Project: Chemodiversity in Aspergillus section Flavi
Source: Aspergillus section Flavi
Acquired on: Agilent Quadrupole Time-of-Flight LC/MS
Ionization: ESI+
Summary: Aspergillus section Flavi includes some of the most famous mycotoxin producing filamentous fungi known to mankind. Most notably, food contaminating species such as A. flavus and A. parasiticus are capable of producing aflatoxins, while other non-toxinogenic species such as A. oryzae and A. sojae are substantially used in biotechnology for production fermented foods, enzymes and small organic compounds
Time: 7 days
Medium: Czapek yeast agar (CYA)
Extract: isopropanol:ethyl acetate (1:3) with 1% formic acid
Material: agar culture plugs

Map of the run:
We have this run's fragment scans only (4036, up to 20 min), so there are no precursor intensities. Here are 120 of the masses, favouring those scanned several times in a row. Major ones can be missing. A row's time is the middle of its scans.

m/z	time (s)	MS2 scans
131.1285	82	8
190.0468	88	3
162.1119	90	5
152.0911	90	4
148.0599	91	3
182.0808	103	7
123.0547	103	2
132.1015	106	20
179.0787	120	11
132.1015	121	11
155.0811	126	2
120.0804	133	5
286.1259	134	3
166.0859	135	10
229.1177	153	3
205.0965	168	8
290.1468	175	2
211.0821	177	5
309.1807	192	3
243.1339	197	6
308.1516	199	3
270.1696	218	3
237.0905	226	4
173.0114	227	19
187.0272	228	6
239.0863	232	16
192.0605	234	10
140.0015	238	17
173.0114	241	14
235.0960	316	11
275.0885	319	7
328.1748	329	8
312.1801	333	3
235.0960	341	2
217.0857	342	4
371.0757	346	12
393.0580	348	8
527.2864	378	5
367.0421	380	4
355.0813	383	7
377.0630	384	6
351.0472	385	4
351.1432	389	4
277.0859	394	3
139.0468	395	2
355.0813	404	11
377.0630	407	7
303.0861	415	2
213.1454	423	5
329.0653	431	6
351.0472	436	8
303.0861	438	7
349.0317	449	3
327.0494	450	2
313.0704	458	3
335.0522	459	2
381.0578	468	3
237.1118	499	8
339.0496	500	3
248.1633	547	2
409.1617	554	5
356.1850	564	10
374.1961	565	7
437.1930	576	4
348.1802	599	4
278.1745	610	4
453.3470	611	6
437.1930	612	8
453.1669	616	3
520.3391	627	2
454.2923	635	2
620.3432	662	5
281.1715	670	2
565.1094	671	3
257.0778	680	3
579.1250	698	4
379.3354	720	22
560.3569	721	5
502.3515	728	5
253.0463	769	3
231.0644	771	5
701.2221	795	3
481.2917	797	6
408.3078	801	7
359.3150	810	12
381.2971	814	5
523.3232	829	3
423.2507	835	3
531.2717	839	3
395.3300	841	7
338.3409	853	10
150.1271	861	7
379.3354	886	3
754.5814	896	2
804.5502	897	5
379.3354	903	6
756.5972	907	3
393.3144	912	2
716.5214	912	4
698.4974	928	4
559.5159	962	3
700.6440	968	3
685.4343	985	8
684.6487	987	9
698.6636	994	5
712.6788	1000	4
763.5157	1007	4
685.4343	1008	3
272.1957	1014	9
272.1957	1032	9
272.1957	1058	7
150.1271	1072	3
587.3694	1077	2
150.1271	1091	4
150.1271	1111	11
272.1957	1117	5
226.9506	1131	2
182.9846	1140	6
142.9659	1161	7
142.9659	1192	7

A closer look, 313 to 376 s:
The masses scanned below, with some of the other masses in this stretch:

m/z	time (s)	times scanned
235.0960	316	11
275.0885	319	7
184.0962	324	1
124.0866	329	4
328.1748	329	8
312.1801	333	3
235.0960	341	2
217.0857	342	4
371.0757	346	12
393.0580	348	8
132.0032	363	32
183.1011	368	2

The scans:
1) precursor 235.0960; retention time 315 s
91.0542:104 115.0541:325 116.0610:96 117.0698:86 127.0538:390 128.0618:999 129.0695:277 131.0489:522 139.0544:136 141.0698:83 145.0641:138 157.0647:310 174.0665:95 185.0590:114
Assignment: Ion formula C13H15O4+; adduct and structure open. Estimated probability 1.00.
Assigned peaks: 91.0542: C7H7+; 115.0541: C9H7+; 117.0698: C9H9+; 127.0538: C10H7+; 128.0618: C10H8+•; 129.0695: C10H9+; 131.0489: C9H7O+; 139.0544: C11H7+; 141.0698: C11H9+ (loss of C2H6O4); 145.0641: C10H9O+ (loss of C3H6O3); 157.0647: C11H9O+ (loss of C2H6O3); 185.0590: C12H9O2+

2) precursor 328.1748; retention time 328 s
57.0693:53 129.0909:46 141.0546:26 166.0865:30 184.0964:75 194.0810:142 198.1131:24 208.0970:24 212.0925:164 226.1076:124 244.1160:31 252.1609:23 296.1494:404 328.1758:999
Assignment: Ion C16H26NO6+, likely [M+H]+ of C16H25NO6; structure open. Estimated probability 0.71.
Assigned peaks: 57.0693: C4H9+; 129.0909: C7H13O2+; 141.0546: C7H9O3+; 166.0865: C9H12NO2+; 184.0964: C9H14NO3+; 194.0810: C10H12NO3+; 198.1131: C10H16NO3+; 208.0970: C11H14NO3+; 212.0925: C10H14NO4+; 226.1076: C11H16NO4+; 296.1494: C15H22NO5+ (loss of CH4O); 328.1758: C16H26NO6+ (precursor)

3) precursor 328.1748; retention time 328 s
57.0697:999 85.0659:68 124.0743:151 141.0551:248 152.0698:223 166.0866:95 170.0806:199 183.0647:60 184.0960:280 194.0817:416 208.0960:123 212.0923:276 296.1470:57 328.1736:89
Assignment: Ion C16H26NO6+, likely [M+H]+ of C16H25NO6; structure open. Estimated probability 0.77.
Assigned peaks: 57.0697: C4H9+; 141.0551: C7H9O3+; 152.0698: C8H10NO2+; 166.0866: C9H12NO2+; 170.0806: C8H12NO3+; 183.0647: C9H11O4+; 184.0960: C9H14NO3+; 194.0817: C10H12NO3+; 208.0960: C11H14NO3+; 212.0923: C10H14NO4+; 328.1736: C16H26NO6+ (precursor)

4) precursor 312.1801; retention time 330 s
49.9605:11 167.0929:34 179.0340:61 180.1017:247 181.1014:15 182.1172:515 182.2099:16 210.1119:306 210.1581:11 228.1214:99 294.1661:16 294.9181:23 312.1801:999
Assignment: Ion C16H26NO5+, likely [M+H]+ of C16H25NO5; structure open. Estimated probability 0.75.
Structure candidates for C16H25NO5 [M+H]+, most likely first: 0.45 Wasabidienone E, CCC(C)C(=O)OC1(C)C(=O)C(C)=C(OC)C=C1NCCO; 0.15 Phomaligin A, CCC(C)C(=O)C1=C(NCCO)C(C)(O)C(=O)C(C)=C1OC; 0.40 something else
Assigned peaks: 180.1017: C10H14NO2+; 182.1172: C10H16NO2+; 210.1119: C11H16NO3+; 228.1214: C11H18NO4+ (loss of C5H8O); 312.1801: C16H26NO5+ (precursor)

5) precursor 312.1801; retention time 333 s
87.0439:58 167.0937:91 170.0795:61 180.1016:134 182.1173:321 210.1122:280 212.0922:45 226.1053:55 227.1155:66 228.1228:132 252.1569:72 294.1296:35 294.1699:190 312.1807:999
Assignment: Best ion formula, uncertain: C16H26NO5+. Estimated probability 0.57.
Assigned peaks: 87.0439: C4H7O2+; 167.0937: C9H13NO2+•; 180.1016: C10H14NO2+; 182.1173: C10H16NO2+; 210.1122: C11H16NO3+; 212.0922: C10H14NO4+; 227.1155: C11H17NO4+•; 228.1228: C11H18NO4+ (loss of C5H8O); 294.1699: C16H24NO4+ (loss of H2O); 312.1807: C16H26NO5+ (precursor)

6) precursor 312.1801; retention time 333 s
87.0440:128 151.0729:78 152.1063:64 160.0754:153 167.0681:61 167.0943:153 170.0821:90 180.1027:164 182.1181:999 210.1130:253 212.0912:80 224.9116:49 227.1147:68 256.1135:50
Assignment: Best ion formula, uncertain: C16H26NO5+. Estimated probability 0.80.
Assigned peaks: 87.0440: C4H7O2+; 152.1063: C9H14NO+; 160.0754: C10H10NO+; 167.0943: C9H13NO2+•; 182.1181: C10H16NO2+; 210.1130: C11H16NO3+; 212.0912: C10H14NO4+

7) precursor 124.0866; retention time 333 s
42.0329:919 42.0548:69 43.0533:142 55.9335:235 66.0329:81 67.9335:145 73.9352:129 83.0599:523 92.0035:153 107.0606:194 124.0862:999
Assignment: Ion formula C6H10N3+; adduct and structure open. Estimated probability 1.00.
Assigned peaks: 42.0329: C2H4N+ (loss of C4H6N2); 43.0533: C3H7+ (loss of C3H3N3); 66.0329: C4H4N+ (loss of C2H6N2); 83.0599: C4H7N2+ (loss of C2H3N); 107.0606: C6H7N2+ (loss of NH3); 124.0862: C6H10N3+ (precursor)

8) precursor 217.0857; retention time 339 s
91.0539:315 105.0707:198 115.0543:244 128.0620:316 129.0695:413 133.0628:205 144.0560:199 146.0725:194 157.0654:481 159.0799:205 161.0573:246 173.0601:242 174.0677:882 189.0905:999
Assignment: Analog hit: 3,4-Dimethoxycinnamic acid | COc1ccc(C=CC(=O)O)cc1OC | [M+H-H2O]+ | delta +26.0157 | +C2H2. Ion formula C13H13O3+. The link is tentative.
Assigned peaks: 91.0539: C7H7+; 105.0707: C8H9+; 115.0543: C9H7+; 128.0620: C10H8+•; 129.0695: C10H9+ (loss of C3H4O3); 144.0560: C10H8O+•; 146.0725: C10H10O+•; 157.0654: C11H9O+ (loss of C2H4O2); 159.0799: C11H11O+ (loss of C2H2O2); 173.0601: C11H9O2+ (loss of C2H4O); 174.0677: C11H10O2+•; 189.0905: C12H13O2+ (loss of CO)

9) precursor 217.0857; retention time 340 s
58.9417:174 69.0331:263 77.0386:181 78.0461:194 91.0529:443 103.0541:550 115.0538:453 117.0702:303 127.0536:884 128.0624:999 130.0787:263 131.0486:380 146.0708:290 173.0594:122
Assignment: Best ion formula, uncertain: C13H13O3+. Estimated probability 0.70.
Assigned peaks: 69.0331: C4H5O+; 77.0386: C6H5+; 78.0461: C6H6+•; 103.0541: C8H7+; 115.0538: C9H7+; 117.0702: C9H9+; 127.0536: C10H7+ (loss of C3H6O3); 128.0624: C10H8+•; 131.0486: C9H7O+ (loss of C4H6O2); 173.0594: C11H9O2+ (loss of C2H4O)

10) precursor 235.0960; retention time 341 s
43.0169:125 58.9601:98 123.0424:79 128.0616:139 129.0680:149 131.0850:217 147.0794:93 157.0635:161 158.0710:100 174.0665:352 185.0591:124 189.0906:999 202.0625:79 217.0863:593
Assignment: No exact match. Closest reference: 6-hydroxy-8-methoxy-3-methyl-3,4-dihydroisocoumarin, COc1cc(O)cc2c1C(=O)OC(C)C2 ([M+H]+ 209.0808), shifted by +26.0157 (+C2H2). Formula C13H14O4, [M+H]+. The scaffold is a hypothesis.
Assigned peaks: 128.0616: C10H8+•; 131.0850: C10H11+; 147.0794: C10H11O+ (loss of C3H4O3); 174.0665: C11H10O2+•; 185.0591: C12H9O2+; 189.0906: C12H13O2+ (loss of CH2O2); 217.0863: C13H13O3+ (loss of H2O)

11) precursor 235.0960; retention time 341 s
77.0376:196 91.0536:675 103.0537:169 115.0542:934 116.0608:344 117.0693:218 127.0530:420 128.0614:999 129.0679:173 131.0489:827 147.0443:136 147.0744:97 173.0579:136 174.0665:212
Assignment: Ion C13H15O4+, likely [M+H]+ of C13H14O4; structure open. Estimated probability 0.92.
Assigned peaks: 77.0376: C6H5+; 91.0536: C7H7+; 103.0537: C8H7+; 115.0542: C9H7+; 117.0693: C9H9+; 128.0614: C10H8+•; 131.0489: C9H7O+; 147.0443: C9H7O2+ (loss of C4H8O2); 174.0665: C11H10O2+•

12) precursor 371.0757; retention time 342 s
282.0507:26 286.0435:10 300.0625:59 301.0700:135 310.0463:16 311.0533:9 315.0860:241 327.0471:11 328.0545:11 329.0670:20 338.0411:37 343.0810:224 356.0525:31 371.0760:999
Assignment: Ion C19H15O8+, likely [M+H]+ of C19H14O8; structure open. Estimated probability 0.97.
Structure candidates for C19H14O8 [M+H]+, most likely first: 0.13 COc1ccc(O)c2c(=O)c3c(OC)cc4c(c3oc12)C1(O)C=COC1O4 (in silico); 0.04 COc1cc(O)c2c(=O)c3c(OC)cc4c(c3oc2c1)C1(O)C=COC1O4 (in silico); 0.03 Stemonone, COc1cc(O)c2c(=O)c3c(oc2c1)c(=O)oc1cc(OC)c(OC)cc13; 0.80 something else
Assigned peaks: 282.0507: C16H10O5+•; 300.0625: C16H12O6+•; 301.0700: C16H13O6+ (loss of C3H2O2); 315.0860: C17H15O6+ (loss of C2O2); 338.0411: C18H10O7+•; 343.0810: C18H15O7+ (loss of CO); 356.0525: C18H12O8+•; 371.0760: C19H15O8+ (precursor)

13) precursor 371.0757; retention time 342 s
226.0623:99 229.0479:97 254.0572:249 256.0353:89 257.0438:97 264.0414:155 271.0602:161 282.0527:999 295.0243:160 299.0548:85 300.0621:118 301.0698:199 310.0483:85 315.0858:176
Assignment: Ion C19H15O8+, likely [M+H]+ of C19H14O8; structure open. Estimated probability 0.99.
Assigned peaks: 229.0479: C13H9O4+; 254.0572: C15H10O4+•; 257.0438: C14H9O5+; 271.0602: C15H11O5+; 282.0527: C16H10O5+•; 299.0548: C16H11O6+ (loss of C3H4O2); 300.0621: C16H12O6+•; 301.0698: C16H13O6+ (loss of C3H2O2); 315.0858: C17H15O6+ (loss of C2O2)

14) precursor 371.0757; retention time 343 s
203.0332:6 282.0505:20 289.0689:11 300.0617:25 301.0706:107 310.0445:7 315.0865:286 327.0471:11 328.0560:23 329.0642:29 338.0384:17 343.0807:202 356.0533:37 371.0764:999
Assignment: Ion C19H15O8+, likely [M+H]+ of C19H14O8; structure open. Estimated probability 0.97.
Structure candidates for C19H14O8 [M+H]+, most likely first: 0.13 COc1ccc(O)c2c(=O)c3c(OC)cc4c(c3oc12)C1(O)C=COC1O4 (in silico); 0.04 COc1cc(O)c2c(=O)c3c(OC)cc4c(c3oc2c1)C1(O)C=COC1O4 (in silico); 0.03 Stemonone, COc1cc(O)c2c(=O)c3c(oc2c1)c(=O)oc1cc(OC)c(OC)cc13; 0.80 something else
Assigned peaks: 301.0706: C16H13O6+ (loss of C3H2O2); 315.0865: C17H15O6+ (loss of C2O2); 329.0642: C17H13O7+ (loss of C2H2O); 343.0807: C18H15O7+ (loss of CO); 356.0533: C18H12O8+•; 371.0764: C19H15O8+ (precursor)

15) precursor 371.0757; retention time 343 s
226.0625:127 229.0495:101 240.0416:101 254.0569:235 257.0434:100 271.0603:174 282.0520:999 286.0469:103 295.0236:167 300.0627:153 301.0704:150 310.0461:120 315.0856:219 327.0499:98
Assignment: Ion C19H15O8+, likely [M+H]+ of C19H14O8; structure open. Estimated probability 0.99.
Assigned peaks: 226.0625: C14H10O3+•; 229.0495: C13H9O4+; 240.0416: C14H8O4+•; 254.0569: C15H10O4+•; 257.0434: C14H9O5+; 271.0603: C15H11O5+; 282.0520: C16H10O5+•; 286.0469: C15H10O6+•; 300.0627: C16H12O6+•; 301.0704: C16H13O6+ (loss of C3H2O2); 310.0461: C17H10O6+•; 315.0856: C17H15O6+ (loss of C2O2); 327.0499: C17H11O7+ (loss of C2H4O)

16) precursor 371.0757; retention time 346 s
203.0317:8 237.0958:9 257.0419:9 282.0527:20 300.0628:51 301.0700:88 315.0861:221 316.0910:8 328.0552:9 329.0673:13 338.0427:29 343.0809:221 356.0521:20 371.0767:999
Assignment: Ion C19H15O8+, likely [M+H]+ of C19H14O8; structure open. Estimated probability 0.97.
Structure candidates for C19H14O8 [M+H]+, most likely first: 0.13 COc1ccc(O)c2c(=O)c3c(OC)cc4c(c3oc12)C1(O)C=COC1O4 (in silico); 0.04 COc1cc(O)c2c(=O)c3c(OC)cc4c(c3oc2c1)C1(O)C=COC1O4 (in silico); 0.03 Stemonone, COc1cc(O)c2c(=O)c3c(oc2c1)c(=O)oc1cc(OC)c(OC)cc13; 0.80 something else
Assigned peaks: 300.0628: C16H12O6+•; 301.0700: C16H13O6+ (loss of C3H2O2); 315.0861: C17H15O6+ (loss of C2O2); 338.0427: C18H10O7+•; 343.0809: C18H15O7+ (loss of CO); 371.0767: C19H15O8+ (precursor)

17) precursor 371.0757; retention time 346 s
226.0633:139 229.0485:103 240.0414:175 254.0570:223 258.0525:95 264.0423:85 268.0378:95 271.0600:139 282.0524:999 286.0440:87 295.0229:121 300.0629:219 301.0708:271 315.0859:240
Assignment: Ion C19H15O8+, likely [M+H]+ of C19H14O8; structure open. Estimated probability 0.99.
Assigned peaks: 226.0633: C14H10O3+•; 229.0485: C13H9O4+; 240.0414: C14H8O4+•; 254.0570: C15H10O4+•; 271.0600: C15H11O5+; 282.0524: C16H10O5+•; 300.0629: C16H12O6+•; 301.0708: C16H13O6+ (loss of C3H2O2); 315.0859: C17H15O6+ (loss of C2O2)

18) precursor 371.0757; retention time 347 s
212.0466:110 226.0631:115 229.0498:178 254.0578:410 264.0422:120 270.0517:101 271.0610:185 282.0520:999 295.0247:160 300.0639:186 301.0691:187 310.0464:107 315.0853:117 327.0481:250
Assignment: Ion C19H15O8+, likely [M+H]+ of C19H14O8; structure open. Estimated probability 0.98.
Assigned peaks: 212.0466: C13H8O3+•; 226.0631: C14H10O3+•; 229.0498: C13H9O4+; 254.0578: C15H10O4+•; 270.0517: C15H10O5+•; 271.0610: C15H11O5+; 282.0520: C16H10O5+•; 300.0639: C16H12O6+•; 301.0691: C16H13O6+ (loss of C3H2O2); 310.0464: C17H10O6+•; 315.0853: C17H15O6+ (loss of C2O2); 327.0481: C17H11O7+ (loss of C2H4O)

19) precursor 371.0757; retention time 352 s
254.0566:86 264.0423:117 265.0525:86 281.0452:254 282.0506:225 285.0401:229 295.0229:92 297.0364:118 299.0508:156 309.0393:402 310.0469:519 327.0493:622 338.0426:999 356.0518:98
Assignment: Ion C19H15O8+, likely [M+H]+ of C19H14O8; structure open. Estimated probability 0.97.
Assigned peaks: 281.0452: C16H9O5+ (loss of C3H6O3); 282.0506: C16H10O5+•; 285.0401: C15H9O6+ (loss of C4H6O2); 309.0393: C17H9O6+ (loss of C2H6O2); 310.0469: C17H10O6+•; 327.0493: C17H11O7+ (loss of C2H4O); 338.0426: C18H10O7+•

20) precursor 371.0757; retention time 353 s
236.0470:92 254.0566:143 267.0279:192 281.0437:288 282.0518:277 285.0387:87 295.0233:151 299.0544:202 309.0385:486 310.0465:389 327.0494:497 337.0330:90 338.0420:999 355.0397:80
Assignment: Ion formula C19H15O8+; adduct and structure open. Estimated probability 1.00.
Assigned peaks: 254.0566: C15H10O4+•; 281.0437: C16H9O5+ (loss of C3H6O3); 282.0518: C16H10O5+•; 285.0387: C15H9O6+ (loss of C4H6O2); 299.0544: C16H11O6+ (loss of C3H4O2); 309.0385: C17H9O6+ (loss of C2H6O2); 310.0465: C17H10O6+•; 327.0494: C17H11O7+ (loss of C2H4O); 338.0420: C18H10O7+•

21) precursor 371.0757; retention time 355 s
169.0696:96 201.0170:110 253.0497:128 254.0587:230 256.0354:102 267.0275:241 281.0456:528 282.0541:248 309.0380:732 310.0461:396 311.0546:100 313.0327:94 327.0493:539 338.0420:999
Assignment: Ion C19H15O8+, likely [M+H]+ of C19H14O8; structure open. Estimated probability 0.97.
Assigned peaks: 253.0497: C15H9O4+; 256.0354: C14H8O5+•; 281.0456: C16H9O5+ (loss of C3H6O3); 309.0380: C17H9O6+ (loss of C2H6O2); 310.0461: C17H10O6+•; 311.0546: C17H11O6+ (loss of C2H4O2); 313.0327: C16H9O7+ (loss of C3H6O); 327.0493: C17H11O7+ (loss of C2H4O); 338.0420: C18H10O7+•

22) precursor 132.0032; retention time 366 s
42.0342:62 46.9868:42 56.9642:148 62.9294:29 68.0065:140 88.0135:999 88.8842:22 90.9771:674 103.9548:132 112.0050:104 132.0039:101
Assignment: Likely inorganic or metal-containing ion. This scan alone may not settle the call. Estimated probability 0.78.

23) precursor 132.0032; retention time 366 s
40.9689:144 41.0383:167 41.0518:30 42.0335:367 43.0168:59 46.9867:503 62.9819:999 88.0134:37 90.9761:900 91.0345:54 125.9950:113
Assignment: Likely inorganic or metal-containing ion. Estimated probability 0.80.

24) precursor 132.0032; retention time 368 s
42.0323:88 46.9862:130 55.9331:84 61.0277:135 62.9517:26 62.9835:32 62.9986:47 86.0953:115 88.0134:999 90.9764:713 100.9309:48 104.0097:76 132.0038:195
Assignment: Likely inorganic or metal-containing ion. This scan alone may not settle the call. Estimated probability 0.78.

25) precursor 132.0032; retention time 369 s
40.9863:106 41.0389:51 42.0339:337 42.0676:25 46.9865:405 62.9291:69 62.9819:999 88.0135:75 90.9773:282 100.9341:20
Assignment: Likely inorganic or metal-containing ion. Estimated probability 0.80.

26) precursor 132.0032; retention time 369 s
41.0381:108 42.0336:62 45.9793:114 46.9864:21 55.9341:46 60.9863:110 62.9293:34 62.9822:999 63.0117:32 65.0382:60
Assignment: Likely inorganic or metal-containing ion. Estimated probability 0.80.

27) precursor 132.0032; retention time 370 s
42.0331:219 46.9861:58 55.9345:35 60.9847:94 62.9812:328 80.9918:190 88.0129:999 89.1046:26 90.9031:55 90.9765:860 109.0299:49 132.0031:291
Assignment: Likely inorganic or metal-containing ion. This scan alone may not settle the call. Estimated probability 0.78.

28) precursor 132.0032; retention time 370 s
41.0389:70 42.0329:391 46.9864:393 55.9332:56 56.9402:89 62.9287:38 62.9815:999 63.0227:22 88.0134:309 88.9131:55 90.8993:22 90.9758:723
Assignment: Likely inorganic or metal-containing ion. Estimated probability 0.80.

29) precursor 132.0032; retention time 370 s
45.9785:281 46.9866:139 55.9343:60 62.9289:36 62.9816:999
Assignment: Likely inorganic or metal-containing ion. Estimated probability 0.80.

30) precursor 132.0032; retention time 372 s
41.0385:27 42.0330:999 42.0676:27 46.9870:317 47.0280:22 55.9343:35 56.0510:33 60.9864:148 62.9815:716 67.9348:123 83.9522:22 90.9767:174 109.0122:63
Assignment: Likely inorganic or metal-containing ion. Estimated probability 0.80.

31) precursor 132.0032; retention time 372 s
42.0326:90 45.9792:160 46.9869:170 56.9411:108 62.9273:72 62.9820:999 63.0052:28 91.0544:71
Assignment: Likely inorganic or metal-containing ion. Estimated probability 0.80.

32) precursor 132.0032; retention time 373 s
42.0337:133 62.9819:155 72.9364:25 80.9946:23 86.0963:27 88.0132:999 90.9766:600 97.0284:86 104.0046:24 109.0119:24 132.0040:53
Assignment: Likely inorganic or metal-containing ion. This scan alone may not settle the call. Estimated probability 0.78.

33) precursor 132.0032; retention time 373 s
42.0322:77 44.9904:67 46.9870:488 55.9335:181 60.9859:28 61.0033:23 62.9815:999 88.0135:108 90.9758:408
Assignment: Likely inorganic or metal-containing ion. Estimated probability 0.80.

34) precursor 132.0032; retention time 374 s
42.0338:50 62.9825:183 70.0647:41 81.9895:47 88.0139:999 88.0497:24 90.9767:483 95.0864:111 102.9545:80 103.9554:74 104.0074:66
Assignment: Likely inorganic or metal-containing ion. This scan alone may not settle the call. Estimated probability 0.78.

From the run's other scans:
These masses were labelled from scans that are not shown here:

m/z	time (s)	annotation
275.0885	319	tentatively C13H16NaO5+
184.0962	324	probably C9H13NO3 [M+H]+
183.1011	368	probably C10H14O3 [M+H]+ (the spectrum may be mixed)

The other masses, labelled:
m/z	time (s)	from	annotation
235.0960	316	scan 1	C13H15O4+
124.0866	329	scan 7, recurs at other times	C6H10N3+ (perhaps background, or a peak's tail)
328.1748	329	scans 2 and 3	probably C16H25NO6 [M+H]+
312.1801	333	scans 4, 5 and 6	probably C16H25NO5 [M+H]+
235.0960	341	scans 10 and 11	probably C13H14O4 [M+H]+
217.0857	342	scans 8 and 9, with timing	probably [M+H-H2O]+ of the molecule that gives 235.0960 (C13H14O4)
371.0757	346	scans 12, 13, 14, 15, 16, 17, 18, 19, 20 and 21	probably C19H14O8 [M+H]+
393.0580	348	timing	probably [M+Na]+ of the molecule that gives 371.0757 (C19H14O8)
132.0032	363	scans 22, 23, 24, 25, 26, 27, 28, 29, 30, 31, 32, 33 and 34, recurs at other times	probably an inorganic or metal-containing ion (perhaps background, or a peak's tail)

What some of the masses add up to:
- At 341 s, 2 masses probably come from one molecule, C13H14O4: 235.0960 [M+H]+ and 217.0857 [M+H-H2O]+.
- At 346 s, 2 masses probably come from one molecule, C19H14O8: 371.0757 [M+H]+ and 393.0580 [M+Na]+.